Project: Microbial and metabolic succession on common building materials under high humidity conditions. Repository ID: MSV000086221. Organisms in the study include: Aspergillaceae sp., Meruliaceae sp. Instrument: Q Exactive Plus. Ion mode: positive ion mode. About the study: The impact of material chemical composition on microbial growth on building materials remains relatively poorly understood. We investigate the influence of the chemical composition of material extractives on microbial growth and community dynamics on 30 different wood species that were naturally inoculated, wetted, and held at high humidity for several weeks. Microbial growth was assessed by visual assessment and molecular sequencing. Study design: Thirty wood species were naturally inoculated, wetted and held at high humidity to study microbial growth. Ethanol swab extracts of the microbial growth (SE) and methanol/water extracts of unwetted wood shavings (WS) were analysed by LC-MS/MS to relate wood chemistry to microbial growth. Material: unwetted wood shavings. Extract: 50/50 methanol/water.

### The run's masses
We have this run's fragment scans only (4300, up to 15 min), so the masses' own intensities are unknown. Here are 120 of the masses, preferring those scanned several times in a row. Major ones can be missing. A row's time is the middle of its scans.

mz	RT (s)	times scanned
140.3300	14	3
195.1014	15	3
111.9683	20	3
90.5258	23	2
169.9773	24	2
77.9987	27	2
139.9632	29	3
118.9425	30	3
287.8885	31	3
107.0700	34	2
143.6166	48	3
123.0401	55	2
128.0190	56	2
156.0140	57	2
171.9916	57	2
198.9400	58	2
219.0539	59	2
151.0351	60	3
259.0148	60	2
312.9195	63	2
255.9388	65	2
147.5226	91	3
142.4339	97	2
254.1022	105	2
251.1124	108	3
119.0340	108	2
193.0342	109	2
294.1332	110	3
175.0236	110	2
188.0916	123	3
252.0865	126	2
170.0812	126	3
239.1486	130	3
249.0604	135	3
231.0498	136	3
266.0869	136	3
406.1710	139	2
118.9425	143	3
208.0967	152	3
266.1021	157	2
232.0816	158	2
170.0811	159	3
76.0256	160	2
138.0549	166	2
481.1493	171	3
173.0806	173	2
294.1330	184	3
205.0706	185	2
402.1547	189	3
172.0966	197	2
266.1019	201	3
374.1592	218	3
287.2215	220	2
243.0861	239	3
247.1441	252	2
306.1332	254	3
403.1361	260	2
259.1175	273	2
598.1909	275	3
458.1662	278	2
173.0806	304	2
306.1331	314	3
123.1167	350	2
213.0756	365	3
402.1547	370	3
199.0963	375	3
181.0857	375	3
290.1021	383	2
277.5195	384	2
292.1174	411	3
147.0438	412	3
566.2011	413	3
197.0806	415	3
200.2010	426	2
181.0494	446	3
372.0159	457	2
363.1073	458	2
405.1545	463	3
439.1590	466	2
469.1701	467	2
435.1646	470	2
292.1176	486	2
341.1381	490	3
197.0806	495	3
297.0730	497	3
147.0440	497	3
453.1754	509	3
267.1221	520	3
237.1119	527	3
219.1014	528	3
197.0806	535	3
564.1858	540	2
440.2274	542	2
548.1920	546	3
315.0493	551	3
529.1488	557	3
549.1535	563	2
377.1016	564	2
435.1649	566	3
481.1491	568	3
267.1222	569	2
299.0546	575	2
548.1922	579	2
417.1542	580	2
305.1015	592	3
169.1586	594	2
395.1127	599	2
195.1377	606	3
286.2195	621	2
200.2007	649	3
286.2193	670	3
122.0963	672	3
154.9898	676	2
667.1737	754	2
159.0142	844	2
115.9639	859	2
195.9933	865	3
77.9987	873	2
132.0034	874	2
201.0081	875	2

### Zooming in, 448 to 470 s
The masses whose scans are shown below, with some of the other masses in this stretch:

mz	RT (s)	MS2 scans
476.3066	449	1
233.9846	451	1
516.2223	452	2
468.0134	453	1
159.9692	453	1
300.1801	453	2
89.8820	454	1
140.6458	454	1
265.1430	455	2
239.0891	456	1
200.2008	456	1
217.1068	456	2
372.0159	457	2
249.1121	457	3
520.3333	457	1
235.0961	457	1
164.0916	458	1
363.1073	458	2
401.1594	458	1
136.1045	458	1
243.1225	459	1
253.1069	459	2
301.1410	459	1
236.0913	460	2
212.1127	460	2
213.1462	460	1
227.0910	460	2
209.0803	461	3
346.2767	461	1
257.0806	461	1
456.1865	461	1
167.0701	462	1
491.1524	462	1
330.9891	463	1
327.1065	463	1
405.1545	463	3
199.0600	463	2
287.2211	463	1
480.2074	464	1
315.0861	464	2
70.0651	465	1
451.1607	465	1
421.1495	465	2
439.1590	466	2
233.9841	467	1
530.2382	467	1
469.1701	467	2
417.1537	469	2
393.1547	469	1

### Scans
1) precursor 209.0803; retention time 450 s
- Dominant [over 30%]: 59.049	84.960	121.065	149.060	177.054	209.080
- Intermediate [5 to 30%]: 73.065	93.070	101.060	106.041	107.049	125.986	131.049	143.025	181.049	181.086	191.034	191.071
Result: The ion is C11H13O4+. Estimated probability 1.00.
Structure candidates for C11H12O4 [M+H]+, most likely first:
  Sinapaldehyde, COc1cc(C=CC=O)cc(OC)c1O, p=0.19
  Methyl ferulate, COC(=O)C=Cc1ccc(O)c(OC)c1, p=0.06
  none of these, p=0.75
Peak assignments:
  209.080 = precursor
  191.071 = C11H11O3+ (H2O lost)
  181.086 = C10H13O3+ (CO lost)
  181.049 = C9H9O4+ (C2H4 lost)
  177.054 = C10H9O3+ (CH4O lost)
  149.060 = C9H9O2+ (C2H4O2 lost)
  131.049 = C9H7O+ (C2H6O3 lost)
  121.065 = C8H9O+ (C3H4O3 lost)
  107.049 = C7H7O+
  106.041 = C7H6O+•
  101.060 = C5H9O2+
  93.070 = C7H9+
  73.065 = C4H9O+
  59.049 = C3H7O+

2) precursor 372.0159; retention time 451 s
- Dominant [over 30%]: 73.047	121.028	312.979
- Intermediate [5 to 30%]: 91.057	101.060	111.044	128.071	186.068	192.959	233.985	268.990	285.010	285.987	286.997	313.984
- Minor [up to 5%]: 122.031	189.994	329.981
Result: By mass alone: 128.071 C6H10NO2+, 111.044 C6H7O2+, 101.060 C5H9O2+.

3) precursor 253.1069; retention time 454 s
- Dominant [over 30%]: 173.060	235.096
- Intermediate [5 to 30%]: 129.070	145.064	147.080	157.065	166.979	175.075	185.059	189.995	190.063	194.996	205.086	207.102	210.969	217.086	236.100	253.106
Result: Ion C13H17O5+, likely [M+H]+ of C13H16O5; structure open. Estimated probability 0.97.
Peak assignments:
  253.106 = precursor
  235.096 = C13H15O4+ (H2O lost)
  217.086 = C13H13O3+ (2 H2O lost)
  207.102 = C12H15O3+ (CH2O2 lost)
  205.086 = C12H13O3+ (CH4O2 lost)
  185.059 = C12H9O2+
  175.075 = C11H11O2+ (C2H6O3 lost)
  173.060 = C11H9O2+
  157.065 = C11H9O+
  147.080 = C10H11O+
  145.064 = C10H9O+
  129.070 = C10H9+

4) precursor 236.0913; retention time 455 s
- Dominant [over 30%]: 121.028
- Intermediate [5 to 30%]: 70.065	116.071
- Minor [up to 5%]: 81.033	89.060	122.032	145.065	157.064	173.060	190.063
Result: Ion C12H14NO4+, likely [M+H]+ of C12H13NO4; structure open. Estimated probability 0.98.
Peak assignments:
  173.060 = C11H9O2+ (CH5NO2 lost)
  121.028 = C7H5O2+
  116.071 = C5H10NO2+
  70.065 = C4H8N+

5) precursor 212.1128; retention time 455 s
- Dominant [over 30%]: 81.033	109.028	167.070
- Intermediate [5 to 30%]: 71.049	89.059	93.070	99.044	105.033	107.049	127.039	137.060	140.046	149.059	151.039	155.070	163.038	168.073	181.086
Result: The ion is C7H18NO6+. Estimated probability 1.00.
Peak assignments:
  127.039 = C6H7O3+
  109.028 = C6H5O2+
  105.033 = C7H5O+
  99.044 = C5H7O2+
  89.059 = C4H9O2+
  81.033 = C5H5O+
  71.049 = C4H7O+

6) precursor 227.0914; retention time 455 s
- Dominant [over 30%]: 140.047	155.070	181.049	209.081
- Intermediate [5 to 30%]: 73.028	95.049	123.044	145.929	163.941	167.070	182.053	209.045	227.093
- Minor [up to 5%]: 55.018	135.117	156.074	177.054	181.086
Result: [M+H]+ of C11H14O5, probably COc1cc(C(=O)CCO)cc(OC)c1O. Estimated probability 0.72. Likely class: Organooxygen compounds.
Structure candidates for C11H14O5 [M+H]+, most likely first:
  COc1cc(C(=O)CCO)cc(OC)c1O, p=0.72
  none of these, p=0.28
Peak assignments:
  227.093 = precursor
  209.081 = C11H13O4+ (H2O lost)
  181.086 = C10H13O3+ (CH2O2 lost)
  181.049 = C9H9O4+ (C2H6O lost)
  167.070 = C9H11O3+ (C2H4O2 lost)
  155.070 = C8H11O3+ (piece *c1cc(OC)c(O)c(OC)c1)
  140.047 = C7H8O3+•
  123.044 = C7H7O2+
  95.049 = C6H7O+
  73.028 = C3H5O2+

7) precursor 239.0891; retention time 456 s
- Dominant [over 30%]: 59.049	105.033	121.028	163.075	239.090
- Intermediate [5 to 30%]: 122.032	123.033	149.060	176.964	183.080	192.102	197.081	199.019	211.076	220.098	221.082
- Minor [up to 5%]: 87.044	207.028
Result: Tentatively Lactone G (AA-DEG), O=C1CCCCC(=O)OCCOCCO1 (C10H16O5, [M+Na]+). This ion alone may not settle the call. Estimated probability 0.57.
Peak assignments:
  239.090 = precursor
  197.081 = C10H13O4+
  163.075 = C10H11O2+
  149.060 = C9H9O2+
  121.028 = C7H5O2+
  105.033 = C7H5O+
  87.044 = C4H7O2+
  59.049 = C3H7O+

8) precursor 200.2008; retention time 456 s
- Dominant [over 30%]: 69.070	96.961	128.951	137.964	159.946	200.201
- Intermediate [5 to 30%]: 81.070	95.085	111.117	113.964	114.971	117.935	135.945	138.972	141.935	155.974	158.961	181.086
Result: Ion formula probably C12H26NO+. The call may need more than this one scan. Some main peaks are unassigned, so the spectrum may be mixed.

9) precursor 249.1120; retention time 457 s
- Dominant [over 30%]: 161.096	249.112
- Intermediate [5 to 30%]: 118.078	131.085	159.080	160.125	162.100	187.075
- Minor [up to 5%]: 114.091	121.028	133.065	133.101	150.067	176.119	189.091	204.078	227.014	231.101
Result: The ion is C14H17O4+. Estimated probability 0.99.
Peak assignments:
  249.112 = precursor
  189.091 = C12H13O2+ (C2H4O2 lost)
  187.075 = C12H11O2+ (C2H6O2 lost)
  161.096 = C11H13O+ (C3H4O3 lost)
  159.080 = C11H11O+ (C3H6O3 lost)
  133.065 = C9H9O+
  131.085 = C10H11+
  118.078 = C9H10+•

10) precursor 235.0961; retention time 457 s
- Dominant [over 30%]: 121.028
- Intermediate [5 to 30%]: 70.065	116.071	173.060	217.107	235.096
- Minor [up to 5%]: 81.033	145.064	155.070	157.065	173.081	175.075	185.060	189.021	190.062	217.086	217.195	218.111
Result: By mass alone: 116.071 C5H10NO2+, 70.065 C4H8N+.

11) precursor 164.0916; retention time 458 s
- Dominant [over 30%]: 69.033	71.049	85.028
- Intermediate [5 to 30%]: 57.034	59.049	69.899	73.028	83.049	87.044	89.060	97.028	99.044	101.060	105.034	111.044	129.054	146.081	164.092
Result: Ion C6H14NO4+, likely [M+NH4]+ of C6H10O4; structure open. Estimated probability 0.81.
Peak assignments:
  164.092 = precursor
  129.054 = C6H9O3+ (H2O + NH3 lost)
  111.044 = C6H7O2+ (2 H2O + NH3 lost)
  101.060 = C5H9O2+ (CH5NO2 lost)
  99.044 = C5H7O2+
  97.028 = C5H5O2+
  89.060 = C4H9O2+ (C2H5NO2 lost)
  87.044 = C4H7O2+ (C2H7NO2 lost)
  85.028 = C4H5O2+
  83.049 = C5H7O+
  73.028 = C3H5O2+ (C3H9NO2 lost)
  71.049 = C4H7O+ (C2H7NO3 lost)
  69.033 = C4H5O+
  59.049 = C3H7O+
  57.034 = C3H5O+

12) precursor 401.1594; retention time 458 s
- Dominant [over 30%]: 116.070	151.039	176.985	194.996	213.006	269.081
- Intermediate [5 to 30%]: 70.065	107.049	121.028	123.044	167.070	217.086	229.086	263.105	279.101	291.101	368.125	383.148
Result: Ion C22H25O7+, likely [M+H]+ of C22H24O7; structure open. Estimated probability 0.73.
Peak assignments:
  383.148 = C22H23O6+ (H2O lost)
  368.125 = C21H20O6+•
  291.101 = C19H15O3+
  279.101 = C18H15O3+
  269.081 = C16H13O4+
  229.086 = C14H13O3+
  217.086 = C13H13O3+
  167.070 = C9H11O3+
  151.039 = C8H7O3+
  123.044 = C7H7O2+
  121.028 = C7H5O2+
  107.049 = C7H7O+

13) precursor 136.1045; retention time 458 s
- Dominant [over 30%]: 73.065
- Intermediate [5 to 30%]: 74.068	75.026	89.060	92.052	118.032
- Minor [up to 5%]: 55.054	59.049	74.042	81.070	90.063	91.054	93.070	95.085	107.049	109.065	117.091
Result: [M+H]+ of C6H14O3, probably 2-(2-Ethoxyethoxy)ethanol, CCOCCOCCO. Estimated probability 0.75. Likely class: Organooxygen compounds. What was isolated is the M+1 isotope of that ion.

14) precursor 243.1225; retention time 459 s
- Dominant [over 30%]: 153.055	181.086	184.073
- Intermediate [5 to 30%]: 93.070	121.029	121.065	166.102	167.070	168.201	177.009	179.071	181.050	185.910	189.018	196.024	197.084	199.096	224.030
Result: Candidate ion formulas, none certain: C12H19O5+, score 0.63. If right, neutral C12H18O5, [M+H]+. Under C12H19O5+: assigned product ions: 199.096 C10H15O4+, 181.086 C10H13O3+, 179.071 C10H11O3+, 167.070 C9H11O3+, 153.055 C8H9O3+, 121.065 C8H9O+, 121.029 C7H5O2+, 93.070 C7H9+.

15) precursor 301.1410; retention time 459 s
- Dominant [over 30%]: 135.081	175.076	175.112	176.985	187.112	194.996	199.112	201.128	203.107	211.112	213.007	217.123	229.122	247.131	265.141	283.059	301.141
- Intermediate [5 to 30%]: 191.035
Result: Ion formula probably C16H22NaO4+.

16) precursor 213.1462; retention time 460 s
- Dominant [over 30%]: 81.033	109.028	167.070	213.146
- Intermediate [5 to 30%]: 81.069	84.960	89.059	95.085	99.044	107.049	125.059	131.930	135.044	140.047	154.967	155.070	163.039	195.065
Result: The ion is C10H22NaO3+. This ion alone may not settle the call.

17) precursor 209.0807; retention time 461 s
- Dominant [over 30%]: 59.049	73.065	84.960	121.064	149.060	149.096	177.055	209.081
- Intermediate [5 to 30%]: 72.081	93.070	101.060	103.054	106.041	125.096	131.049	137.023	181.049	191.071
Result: The ion is C11H13O4+. Estimated probability 1.00.
Peak assignments:
  209.081 = precursor
  191.071 = C11H11O3+ (H2O lost)
  181.049 = C9H9O4+ (C2H4 lost)
  177.055 = C10H9O3+ (CH4O lost)
  149.060 = C9H9O2+ (C2H4O2 lost)
  137.023 = C7H5O3+ (C4H8O lost)
  131.049 = C9H7O+ (C2H6O3 lost)
  125.096 = C8H13O+ (C3O3 lost)
  121.064 = C8H9O+ (C3H4O3 lost)
  106.041 = C7H6O+•
  103.054 = C8H7+
  101.060 = C5H9O2+
  93.070 = C7H9+
  73.065 = C4H9O+
  59.049 = C3H7O+

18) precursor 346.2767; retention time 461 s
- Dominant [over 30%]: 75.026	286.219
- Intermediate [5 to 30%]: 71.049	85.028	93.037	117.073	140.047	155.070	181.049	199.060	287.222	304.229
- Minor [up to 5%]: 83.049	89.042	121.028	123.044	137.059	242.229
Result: Precursor loses C3H6 to 304.229. By mass alone: 85.028 C4H5O2+, 71.049 C4H7O+.

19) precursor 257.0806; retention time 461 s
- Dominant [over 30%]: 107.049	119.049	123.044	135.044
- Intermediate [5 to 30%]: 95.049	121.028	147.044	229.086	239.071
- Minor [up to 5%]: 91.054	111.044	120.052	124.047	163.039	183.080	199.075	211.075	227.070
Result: Ion C15H13O4+, likely [M+H]+ of C15H12O4; structure open. Estimated probability 0.99.
Peak assignments:
  229.086 = C14H13O3+ (CO lost)
  211.075 = C14H11O2+ (CH2O2 lost)
  163.039 = C9H7O3+ (C6H6O lost)
  147.044 = C9H7O2+
  135.044 = C8H7O2+
  123.044 = C7H7O2+
  121.028 = C7H5O2+
  119.049 = C8H7O+
  107.049 = C7H7O+
  95.049 = C6H7O+
  91.054 = C7H7+

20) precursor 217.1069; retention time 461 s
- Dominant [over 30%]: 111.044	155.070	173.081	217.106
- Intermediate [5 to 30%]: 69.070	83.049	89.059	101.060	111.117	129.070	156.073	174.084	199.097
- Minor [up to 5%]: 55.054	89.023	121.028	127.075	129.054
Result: The ion is C10H17O5+. Estimated probability 0.99.
Peak assignments:
  217.106 = precursor
  199.097 = C10H15O4+ (H2O lost)
  173.081 = C8H13O4+ (C2H4O lost)
  155.070 = C8H11O3+ (C2H6O2 lost)
  129.054 = C6H9O3+ (C4H8O2 lost)
  127.075 = C7H11O2+ (C3H6O3 lost)
  111.117 = C8H15+
  111.044 = C6H7O2+
  101.060 = C5H9O2+
  89.059 = C4H9O2+
  89.023 = C3H5O3+
  83.049 = C5H7O+
  69.070 = C5H9+
  55.054 = C4H7+

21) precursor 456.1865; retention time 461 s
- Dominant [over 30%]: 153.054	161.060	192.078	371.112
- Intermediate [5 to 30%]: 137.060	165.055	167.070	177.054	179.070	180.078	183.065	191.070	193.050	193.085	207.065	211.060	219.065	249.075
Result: Ion C21H30NO10+, likely [M+NH4]+ of C21H26O10; structure open. Estimated probability 1.00.
Peak assignments:
  371.112 = C20H19O7+
  249.075 = C13H13O5+
  219.065 = C12H11O4+
  211.060 = C10H11O5+
  207.065 = C11H11O4+
  193.085 = C11H13O3+
  193.050 = C10H9O4+
  192.078 = C11H12O3+•
  191.070 = C11H11O3+
  183.065 = C9H11O4+
  179.070 = C10H11O3+
  177.054 = C10H9O3+
  167.070 = C9H11O3+
  165.055 = C9H9O3+
  161.060 = C10H9O2+
  153.054 = C8H9O3+
  137.060 = C8H9O2+

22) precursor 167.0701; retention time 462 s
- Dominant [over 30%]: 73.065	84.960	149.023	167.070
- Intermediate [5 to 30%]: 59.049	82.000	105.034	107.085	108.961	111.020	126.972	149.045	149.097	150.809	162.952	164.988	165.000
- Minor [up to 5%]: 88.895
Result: Ion C9H11O3+, likely [M+H]+ of C9H10O3; structure open. Some main peaks are unassigned, so the spectrum may be mixed.

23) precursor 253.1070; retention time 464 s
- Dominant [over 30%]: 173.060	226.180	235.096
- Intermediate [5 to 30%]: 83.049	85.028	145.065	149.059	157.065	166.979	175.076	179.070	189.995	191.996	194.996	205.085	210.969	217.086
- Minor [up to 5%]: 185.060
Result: Ion C13H17O5+, likely [M+H]+ of C13H16O5; structure open. Estimated probability 0.94.
Peak assignments:
  235.096 = C13H15O4+ (H2O lost)
  217.086 = C13H13O3+ (2 H2O lost)
  205.085 = C12H13O3+ (CH4O2 lost)
  185.060 = C12H9O2+
  179.070 = C10H11O3+ (C3H6O2 lost)
  175.076 = C11H11O2+ (C2H6O3 lost)
  173.060 = C11H9O2+
  157.065 = C11H9O+
  149.059 = C9H9O2+
  145.065 = C10H9O+
  85.028 = C4H5O2+
  83.049 = C5H7O+

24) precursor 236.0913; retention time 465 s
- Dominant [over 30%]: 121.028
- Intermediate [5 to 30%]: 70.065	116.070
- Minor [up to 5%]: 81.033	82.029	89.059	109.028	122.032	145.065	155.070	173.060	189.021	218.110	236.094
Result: Ion C12H14NO4+, likely [M+H]+ of C12H13NO4; structure open. Estimated probability 0.97.
Peak assignments:
  236.094 = precursor
  155.070 = C8H11O3+ (C4H3NO lost)
  121.028 = C7H5O2+
  116.070 = C5H10NO2+
  81.033 = C5H5O+
  70.065 = C4H8N+

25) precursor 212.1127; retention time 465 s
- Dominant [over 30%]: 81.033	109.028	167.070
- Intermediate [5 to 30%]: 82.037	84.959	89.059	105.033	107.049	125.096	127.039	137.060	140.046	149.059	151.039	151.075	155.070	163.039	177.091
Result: [M+NH4]+ of C7H14O6; probably Quebrachitol, COC1C(O)C(O)C(O)C(O)C1O or a near isomer. Estimated probability 0.72.
Structure candidates for C7H14O6 [M+NH4]+, most likely first:
  Quebrachitol, COC1C(O)C(O)C(O)C(O)C1O, p=0.35
  5-(hydroperoxymethyl)cyclohexane-1,2,3,5-tetrol, OOCC1(O)CC(O)C(O)C(O)C1, p=0.06
  none of these, p=0.59
Peak assignments:
  140.046 = C7H8O3+•
  127.039 = C6H7O3+
  109.028 = C6H5O2+
  105.033 = C7H5O+
  89.059 = C4H9O2+
  81.033 = C5H5O+

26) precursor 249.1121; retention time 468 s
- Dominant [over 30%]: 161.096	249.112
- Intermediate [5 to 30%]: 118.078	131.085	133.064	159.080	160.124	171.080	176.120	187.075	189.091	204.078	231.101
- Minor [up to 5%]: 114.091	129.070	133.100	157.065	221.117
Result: The ion is C14H17O4+. Estimated probability 0.99.
Peak assignments:
  249.112 = precursor
  231.101 = C14H15O3+ (H2O lost)
  221.117 = C13H17O3+ (CO lost)
  204.078 = C12H12O3+•
  189.091 = C12H13O2+ (C2H4O2 lost)
  187.075 = C12H11O2+ (C2H6O2 lost)
  171.080 = C12H11O+ (C2H6O3 lost)
  161.096 = C11H13O+ (C3H4O3 lost)
  159.080 = C11H11O+ (C3H6O3 lost)
  157.065 = C11H9O+ (C3H8O3 lost)
  133.100 = C10H13+
  133.064 = C9H9O+
  131.085 = C10H11+
  129.070 = C10H9+
  118.078 = C9H10+•

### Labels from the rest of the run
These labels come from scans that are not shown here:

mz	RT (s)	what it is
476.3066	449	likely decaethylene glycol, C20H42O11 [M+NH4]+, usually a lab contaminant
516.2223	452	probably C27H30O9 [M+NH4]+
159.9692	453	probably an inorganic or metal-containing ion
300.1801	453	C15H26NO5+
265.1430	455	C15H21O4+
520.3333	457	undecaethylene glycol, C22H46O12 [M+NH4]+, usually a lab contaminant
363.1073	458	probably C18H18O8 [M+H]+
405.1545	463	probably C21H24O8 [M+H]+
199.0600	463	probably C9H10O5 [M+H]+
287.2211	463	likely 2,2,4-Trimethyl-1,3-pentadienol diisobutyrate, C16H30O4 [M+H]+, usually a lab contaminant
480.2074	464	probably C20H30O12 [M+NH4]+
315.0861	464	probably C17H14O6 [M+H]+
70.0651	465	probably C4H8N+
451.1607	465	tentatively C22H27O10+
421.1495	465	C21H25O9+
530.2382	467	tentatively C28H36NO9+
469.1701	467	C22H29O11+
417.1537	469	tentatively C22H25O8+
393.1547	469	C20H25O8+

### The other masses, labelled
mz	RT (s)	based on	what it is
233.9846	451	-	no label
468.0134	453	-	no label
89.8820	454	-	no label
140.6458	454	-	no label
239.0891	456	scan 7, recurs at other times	tentatively Lactone G (AA-DEG), C10H16O5 [M+Na]+, usually a lab contaminant (perhaps background, or a peak's tail)
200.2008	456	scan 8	tentatively C12H26NO+ (the spectrum may be mixed)
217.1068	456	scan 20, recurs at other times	C10H17O5+ (perhaps background, or a peak's tail)
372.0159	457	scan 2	no label
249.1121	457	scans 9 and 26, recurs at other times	C14H17O4+ (perhaps background, or a peak's tail)
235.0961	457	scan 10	no label
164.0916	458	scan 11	probably C6H10O4 [M+NH4]+
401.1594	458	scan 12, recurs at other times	probably C22H24O7 [M+H]+ (perhaps background, or a peak's tail)
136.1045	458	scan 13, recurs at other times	perhaps an isotope peak of C6H15O3+ (perhaps background, or a peak's tail)
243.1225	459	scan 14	no label
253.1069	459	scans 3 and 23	probably C13H16O5 [M+H]+
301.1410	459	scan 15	tentatively C16H22NaO4+
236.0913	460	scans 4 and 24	probably C12H13NO4 [M+H]+
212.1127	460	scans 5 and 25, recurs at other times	likely Quebrachitol or an isomer, C7H14O6 [M+NH4]+ (perhaps background, or a peak's tail)
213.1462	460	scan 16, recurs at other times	probably C10H22NaO3+ (perhaps background, or a peak's tail)
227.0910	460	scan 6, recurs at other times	likely COc1cc(C(=O)CCO)cc(OC)c1O, C11H14O5 [M+H]+ (perhaps background, or a peak's tail)
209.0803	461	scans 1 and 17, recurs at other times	C11H13O4+ (perhaps background, or a peak's tail)
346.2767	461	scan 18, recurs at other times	no label (perhaps background, or a peak's tail)
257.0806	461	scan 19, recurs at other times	probably C15H12O4 [M+H]+ (perhaps background, or a peak's tail)
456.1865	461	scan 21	probably C21H26O10 [M+NH4]+
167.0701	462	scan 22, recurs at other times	probably C9H10O3 [M+H]+ (the spectrum may be mixed) (perhaps background, or a peak's tail)
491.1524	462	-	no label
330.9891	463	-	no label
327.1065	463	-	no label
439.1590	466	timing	probably [M+H]+ of the molecule that gives 456.1865 (C21H26O10)
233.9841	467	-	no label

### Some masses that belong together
- At 461 s, 2 masses probably come from one molecule, C21H26O10: 456.1865 [M+NH4]+ and 439.1590 [M+H]+.